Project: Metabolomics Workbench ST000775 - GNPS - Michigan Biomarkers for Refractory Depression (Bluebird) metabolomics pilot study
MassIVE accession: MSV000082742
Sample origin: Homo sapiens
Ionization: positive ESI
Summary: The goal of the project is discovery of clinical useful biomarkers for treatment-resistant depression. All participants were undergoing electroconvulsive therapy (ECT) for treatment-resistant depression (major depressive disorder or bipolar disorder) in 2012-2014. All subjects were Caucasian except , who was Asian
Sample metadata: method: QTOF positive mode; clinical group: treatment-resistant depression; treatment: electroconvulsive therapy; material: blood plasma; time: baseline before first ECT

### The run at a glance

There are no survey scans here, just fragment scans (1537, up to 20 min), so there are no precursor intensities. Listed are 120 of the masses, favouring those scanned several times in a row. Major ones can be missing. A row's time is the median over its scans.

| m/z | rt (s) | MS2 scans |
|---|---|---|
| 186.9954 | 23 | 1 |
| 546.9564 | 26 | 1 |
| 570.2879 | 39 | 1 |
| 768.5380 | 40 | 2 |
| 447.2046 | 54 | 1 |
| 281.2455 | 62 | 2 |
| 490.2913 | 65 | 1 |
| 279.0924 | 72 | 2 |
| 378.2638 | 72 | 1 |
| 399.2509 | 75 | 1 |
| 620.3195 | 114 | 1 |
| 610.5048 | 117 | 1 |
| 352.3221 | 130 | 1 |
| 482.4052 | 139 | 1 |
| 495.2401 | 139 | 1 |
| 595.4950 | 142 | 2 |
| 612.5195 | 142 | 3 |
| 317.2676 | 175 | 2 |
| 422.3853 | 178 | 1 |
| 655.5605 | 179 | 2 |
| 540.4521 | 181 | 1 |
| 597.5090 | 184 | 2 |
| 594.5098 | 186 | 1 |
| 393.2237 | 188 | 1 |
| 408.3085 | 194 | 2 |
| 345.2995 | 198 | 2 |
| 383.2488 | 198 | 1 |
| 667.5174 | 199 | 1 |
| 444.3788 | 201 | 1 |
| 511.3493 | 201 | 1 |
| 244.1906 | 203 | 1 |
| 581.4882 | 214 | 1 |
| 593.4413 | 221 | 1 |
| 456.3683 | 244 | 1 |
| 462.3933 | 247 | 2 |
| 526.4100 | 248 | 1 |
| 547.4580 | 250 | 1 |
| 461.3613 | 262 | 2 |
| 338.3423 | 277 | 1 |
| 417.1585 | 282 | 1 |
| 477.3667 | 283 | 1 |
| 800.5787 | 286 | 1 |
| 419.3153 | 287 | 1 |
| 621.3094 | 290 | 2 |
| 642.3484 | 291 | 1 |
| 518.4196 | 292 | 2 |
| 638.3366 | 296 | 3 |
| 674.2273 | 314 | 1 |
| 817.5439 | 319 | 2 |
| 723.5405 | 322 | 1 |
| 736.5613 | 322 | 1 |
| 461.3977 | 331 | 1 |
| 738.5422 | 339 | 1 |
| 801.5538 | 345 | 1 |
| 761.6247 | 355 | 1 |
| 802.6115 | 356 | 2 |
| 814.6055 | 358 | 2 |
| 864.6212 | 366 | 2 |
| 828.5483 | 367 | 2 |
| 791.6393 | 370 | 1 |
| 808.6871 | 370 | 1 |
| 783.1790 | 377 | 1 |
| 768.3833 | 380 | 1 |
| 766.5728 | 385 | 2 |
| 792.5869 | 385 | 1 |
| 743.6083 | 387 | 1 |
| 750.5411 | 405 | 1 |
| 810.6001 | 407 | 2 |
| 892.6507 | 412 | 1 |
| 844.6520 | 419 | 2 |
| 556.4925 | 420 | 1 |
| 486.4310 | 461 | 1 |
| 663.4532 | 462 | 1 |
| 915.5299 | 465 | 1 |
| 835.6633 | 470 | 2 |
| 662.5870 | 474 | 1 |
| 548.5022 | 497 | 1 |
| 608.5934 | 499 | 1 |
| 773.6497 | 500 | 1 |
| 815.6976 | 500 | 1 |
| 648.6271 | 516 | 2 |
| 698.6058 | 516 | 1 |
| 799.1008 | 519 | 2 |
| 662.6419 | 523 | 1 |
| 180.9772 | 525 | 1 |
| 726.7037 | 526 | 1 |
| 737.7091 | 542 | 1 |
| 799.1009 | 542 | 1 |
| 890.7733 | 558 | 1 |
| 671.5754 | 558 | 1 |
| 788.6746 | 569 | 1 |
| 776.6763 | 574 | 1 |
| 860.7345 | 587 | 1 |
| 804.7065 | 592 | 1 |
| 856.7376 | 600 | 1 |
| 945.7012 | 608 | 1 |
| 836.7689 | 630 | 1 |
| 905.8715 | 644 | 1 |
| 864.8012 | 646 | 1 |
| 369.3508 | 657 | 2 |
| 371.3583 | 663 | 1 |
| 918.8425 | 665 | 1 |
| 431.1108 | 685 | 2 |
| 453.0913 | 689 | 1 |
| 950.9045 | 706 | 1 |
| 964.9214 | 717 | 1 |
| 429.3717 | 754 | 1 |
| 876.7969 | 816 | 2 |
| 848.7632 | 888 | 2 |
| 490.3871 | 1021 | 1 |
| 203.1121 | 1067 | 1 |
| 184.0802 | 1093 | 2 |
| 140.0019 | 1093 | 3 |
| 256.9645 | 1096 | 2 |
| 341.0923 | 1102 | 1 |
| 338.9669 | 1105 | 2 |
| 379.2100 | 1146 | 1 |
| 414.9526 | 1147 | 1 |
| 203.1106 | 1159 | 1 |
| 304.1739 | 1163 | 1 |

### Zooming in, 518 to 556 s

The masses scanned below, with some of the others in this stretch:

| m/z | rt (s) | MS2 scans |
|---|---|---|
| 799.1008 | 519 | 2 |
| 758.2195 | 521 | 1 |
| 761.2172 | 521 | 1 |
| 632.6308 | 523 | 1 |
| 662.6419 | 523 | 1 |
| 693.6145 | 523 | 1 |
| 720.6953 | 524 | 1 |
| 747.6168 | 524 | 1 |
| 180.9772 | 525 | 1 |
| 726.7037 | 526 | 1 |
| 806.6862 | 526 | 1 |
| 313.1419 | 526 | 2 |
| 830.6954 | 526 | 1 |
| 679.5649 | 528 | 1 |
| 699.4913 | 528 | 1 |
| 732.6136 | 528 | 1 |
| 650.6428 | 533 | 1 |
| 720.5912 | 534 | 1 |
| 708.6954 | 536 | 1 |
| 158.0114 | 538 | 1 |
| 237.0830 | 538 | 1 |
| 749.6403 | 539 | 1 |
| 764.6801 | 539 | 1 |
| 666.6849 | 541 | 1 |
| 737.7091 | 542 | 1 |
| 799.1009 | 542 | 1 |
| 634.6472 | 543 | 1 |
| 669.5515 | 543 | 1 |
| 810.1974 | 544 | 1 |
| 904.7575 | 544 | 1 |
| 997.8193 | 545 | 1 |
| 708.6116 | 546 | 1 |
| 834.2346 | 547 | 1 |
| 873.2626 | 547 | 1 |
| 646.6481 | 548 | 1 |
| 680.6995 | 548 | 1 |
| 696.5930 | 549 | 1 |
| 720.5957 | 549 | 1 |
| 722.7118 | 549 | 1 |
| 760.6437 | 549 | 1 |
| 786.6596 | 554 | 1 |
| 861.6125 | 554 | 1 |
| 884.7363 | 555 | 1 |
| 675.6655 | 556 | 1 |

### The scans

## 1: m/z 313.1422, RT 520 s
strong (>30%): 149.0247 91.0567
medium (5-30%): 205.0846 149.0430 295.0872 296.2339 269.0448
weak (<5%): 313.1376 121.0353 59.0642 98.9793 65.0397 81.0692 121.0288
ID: Ion formula C19H21O4+; adduct and structure open. A better scan would help confirm this.

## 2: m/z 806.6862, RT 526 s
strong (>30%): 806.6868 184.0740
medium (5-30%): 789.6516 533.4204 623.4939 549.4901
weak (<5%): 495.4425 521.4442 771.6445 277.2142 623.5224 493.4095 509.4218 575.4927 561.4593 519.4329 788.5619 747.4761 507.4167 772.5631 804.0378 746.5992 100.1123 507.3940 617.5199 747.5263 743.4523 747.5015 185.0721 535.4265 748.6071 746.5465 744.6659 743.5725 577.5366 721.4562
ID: Tentatively the lipid PC O-38:0 (C46H94NO7P, [M+H]+). What was isolated is the M+2 isotope of that ion.

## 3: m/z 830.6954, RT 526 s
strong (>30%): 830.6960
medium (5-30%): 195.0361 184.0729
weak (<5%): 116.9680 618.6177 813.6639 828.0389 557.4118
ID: Level 3: PC O-40:1 | C48H96NO7P | [M+H]+.

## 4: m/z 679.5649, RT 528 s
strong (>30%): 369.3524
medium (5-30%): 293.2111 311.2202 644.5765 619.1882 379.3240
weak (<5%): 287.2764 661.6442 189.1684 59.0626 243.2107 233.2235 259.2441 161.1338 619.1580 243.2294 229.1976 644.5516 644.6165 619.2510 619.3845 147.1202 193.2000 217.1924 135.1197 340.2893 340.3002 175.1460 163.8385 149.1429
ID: Ion formula C45H75O4+; adduct and structure open. Likely class: Steroids and steroid derivatives.

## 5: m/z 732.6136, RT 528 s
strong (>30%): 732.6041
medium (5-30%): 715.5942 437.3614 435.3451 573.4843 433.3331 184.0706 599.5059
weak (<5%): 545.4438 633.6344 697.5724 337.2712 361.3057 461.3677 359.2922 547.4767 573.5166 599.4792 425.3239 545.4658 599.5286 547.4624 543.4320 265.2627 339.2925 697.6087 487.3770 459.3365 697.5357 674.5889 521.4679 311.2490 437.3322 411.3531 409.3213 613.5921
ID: Level 4: C45H82NO6+.

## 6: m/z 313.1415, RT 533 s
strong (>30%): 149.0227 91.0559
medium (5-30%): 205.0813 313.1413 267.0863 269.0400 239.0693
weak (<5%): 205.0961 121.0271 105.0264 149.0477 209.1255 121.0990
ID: Best ion formula, uncertain: C19H21O4+. A better scan would help confirm this.
Ranked candidates for C19H20O4 [M+H]+:
  Benzyl butyl phthalate, CCCCOC(=O)c1ccccc1C(=O)OCc1ccccc1, p=0.40
  none of these, p=0.60

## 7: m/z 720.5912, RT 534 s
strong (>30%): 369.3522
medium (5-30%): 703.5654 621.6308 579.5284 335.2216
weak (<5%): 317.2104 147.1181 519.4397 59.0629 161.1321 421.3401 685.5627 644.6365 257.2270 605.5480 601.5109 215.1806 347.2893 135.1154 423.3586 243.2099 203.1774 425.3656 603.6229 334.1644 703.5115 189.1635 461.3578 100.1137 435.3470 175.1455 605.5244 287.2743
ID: Ion C47H78NO4+, likely [M+NH4]+ of C47H74O4; structure open. Likely class: Steroids and steroid derivatives.
Ranked candidates for C47H74O4 [M+NH4]+:
  CCCCCC(O)C=CC1C(=O)C=CC1CC=CCCCC(=O)OC1CCC2(C)C(=CCC3C2CCC2(C)C(C(C)CCCC(C)C)CCC32)C1, p=0.54
  none of these, p=0.46

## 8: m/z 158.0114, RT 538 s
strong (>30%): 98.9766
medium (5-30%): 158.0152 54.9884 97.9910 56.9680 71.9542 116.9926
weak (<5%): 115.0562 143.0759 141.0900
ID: Likely inorganic or metal-containing ion.

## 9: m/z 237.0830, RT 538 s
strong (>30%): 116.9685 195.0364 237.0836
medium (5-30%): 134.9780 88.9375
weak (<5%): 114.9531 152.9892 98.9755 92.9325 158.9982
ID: Likely inorganic or metal-containing ion.

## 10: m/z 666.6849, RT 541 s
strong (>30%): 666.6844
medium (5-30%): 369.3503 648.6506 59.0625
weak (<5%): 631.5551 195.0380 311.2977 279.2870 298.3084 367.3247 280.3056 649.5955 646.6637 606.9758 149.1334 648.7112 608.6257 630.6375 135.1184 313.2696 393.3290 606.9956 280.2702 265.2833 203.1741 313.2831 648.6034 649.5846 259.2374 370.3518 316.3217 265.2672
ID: By mass alone: 149.1334 C11H17+, 135.1184 C10H15+.

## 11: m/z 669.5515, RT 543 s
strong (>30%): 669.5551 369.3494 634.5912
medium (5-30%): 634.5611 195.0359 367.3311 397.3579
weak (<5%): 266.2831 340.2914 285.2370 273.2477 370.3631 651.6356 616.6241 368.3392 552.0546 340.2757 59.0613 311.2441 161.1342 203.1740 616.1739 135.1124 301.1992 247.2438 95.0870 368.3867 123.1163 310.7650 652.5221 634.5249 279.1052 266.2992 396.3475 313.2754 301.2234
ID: By mass alone: 135.1124 C5H15N2O2+, 59.0613 C2H7N2+.

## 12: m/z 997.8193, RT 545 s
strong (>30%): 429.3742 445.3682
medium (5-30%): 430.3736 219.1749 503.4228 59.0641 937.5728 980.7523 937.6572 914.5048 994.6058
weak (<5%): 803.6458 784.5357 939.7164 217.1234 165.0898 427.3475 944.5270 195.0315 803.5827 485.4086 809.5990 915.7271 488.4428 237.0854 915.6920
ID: Best ion formula, uncertain: C66H109O6+.

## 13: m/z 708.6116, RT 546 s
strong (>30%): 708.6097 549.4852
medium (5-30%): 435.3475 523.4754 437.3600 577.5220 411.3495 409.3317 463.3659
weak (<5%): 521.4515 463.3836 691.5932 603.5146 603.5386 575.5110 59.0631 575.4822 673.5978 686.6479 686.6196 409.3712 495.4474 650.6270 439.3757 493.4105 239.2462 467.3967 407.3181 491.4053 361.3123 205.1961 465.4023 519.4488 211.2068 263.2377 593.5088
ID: Lipid: TG 40:2 (C43H78O6, [M+NH4]+).

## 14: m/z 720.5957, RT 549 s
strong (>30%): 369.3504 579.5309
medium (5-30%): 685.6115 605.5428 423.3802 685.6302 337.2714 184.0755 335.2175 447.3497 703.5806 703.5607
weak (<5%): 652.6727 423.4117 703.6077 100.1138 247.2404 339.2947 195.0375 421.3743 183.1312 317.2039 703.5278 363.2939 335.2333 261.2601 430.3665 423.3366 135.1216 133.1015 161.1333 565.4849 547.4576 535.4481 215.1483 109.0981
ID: [M+NH4]+ of C47H74O4; best candidate, uncertain: CCCCCC(O)C=CC1C(=O)C=CC1CC=CCCCC(=O)OC1CCC2(C)C(=CCC3C2CCC2(C)C(C(C)CCCC(C)C)CCC32)C1.
Ranked candidates for C47H74O4 [M+NH4]+:
  CCCCCC(O)C=CC1C(=O)C=CC1CC=CCCCC(=O)OC1CCC2(C)C(=CCC3C2CCC2(C)C(C(C)CCCC(C)C)CCC32)C1, p=0.51
  none of these, p=0.49

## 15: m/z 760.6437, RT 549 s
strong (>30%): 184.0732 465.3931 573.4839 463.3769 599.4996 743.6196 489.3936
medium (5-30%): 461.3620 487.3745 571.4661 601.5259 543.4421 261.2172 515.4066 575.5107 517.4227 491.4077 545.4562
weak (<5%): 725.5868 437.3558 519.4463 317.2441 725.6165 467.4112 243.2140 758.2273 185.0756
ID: triacylglycerol; TG 44:4; C47H82O6; [M+NH4]+. Only the total of carbons and double bonds is known.

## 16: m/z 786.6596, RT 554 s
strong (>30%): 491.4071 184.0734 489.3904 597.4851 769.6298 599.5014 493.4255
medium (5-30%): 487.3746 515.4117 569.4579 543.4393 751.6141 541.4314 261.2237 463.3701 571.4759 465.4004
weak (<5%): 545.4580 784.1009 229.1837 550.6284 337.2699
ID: Lipid: TG 46:5 (C49H84O6, [M+NH4]+).

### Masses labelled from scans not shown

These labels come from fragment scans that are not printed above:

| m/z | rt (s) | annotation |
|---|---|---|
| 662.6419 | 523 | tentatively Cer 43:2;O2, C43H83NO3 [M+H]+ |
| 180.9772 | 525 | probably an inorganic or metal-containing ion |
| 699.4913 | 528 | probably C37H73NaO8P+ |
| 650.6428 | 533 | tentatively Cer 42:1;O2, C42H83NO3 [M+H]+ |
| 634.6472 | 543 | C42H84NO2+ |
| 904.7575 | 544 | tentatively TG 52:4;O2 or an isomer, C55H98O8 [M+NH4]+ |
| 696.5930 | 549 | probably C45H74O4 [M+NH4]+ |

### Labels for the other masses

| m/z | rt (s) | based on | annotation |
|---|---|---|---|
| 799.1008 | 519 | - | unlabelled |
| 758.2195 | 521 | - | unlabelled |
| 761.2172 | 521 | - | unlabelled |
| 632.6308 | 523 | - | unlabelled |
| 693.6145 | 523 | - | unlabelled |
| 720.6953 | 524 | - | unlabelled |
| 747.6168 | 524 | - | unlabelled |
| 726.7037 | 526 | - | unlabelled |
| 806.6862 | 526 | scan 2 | perhaps an isotope peak of C46H95NO7P+ |
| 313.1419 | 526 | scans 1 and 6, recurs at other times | probably C19H21O4+ (perhaps background, or a peak's tail) |
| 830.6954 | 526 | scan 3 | PC O-40:1, C48H96NO7P [M+H]+ |
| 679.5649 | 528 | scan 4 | C45H75O4+ |
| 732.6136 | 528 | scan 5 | C45H82NO6+ |
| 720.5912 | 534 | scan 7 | probably C47H74O4 [M+NH4]+ |
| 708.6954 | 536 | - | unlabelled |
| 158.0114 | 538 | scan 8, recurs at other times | probably an inorganic or metal-containing ion (perhaps background, or a peak's tail) |
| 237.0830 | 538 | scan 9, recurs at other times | probably an inorganic or metal-containing ion (perhaps background, or a peak's tail) |
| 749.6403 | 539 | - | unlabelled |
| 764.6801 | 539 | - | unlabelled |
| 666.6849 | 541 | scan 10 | unlabelled |
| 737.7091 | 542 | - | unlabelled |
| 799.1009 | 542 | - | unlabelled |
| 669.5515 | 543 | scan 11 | unlabelled |
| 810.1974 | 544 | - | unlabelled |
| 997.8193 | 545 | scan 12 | tentatively C66H109O6+ |
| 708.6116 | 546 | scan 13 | TG 40:2, C43H78O6 [M+NH4]+ |
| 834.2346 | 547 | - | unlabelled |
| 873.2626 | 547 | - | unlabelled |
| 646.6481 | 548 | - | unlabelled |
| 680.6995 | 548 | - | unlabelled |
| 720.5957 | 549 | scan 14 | tentatively CCCCCC(O)C=CC1C(=O)C=CC1CC=CCCCC(=O)OC1CCC2(C)C(=CCC3C2CCC2(C)C(C(C)CCCC(C)C)CCC32)C1, C47H74O4 [M+NH4]+ |
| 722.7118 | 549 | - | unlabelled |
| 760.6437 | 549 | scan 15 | TG 44:4, C47H82O6 [M+NH4]+ |
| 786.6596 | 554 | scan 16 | TG 46:5, C49H84O6 [M+NH4]+ |
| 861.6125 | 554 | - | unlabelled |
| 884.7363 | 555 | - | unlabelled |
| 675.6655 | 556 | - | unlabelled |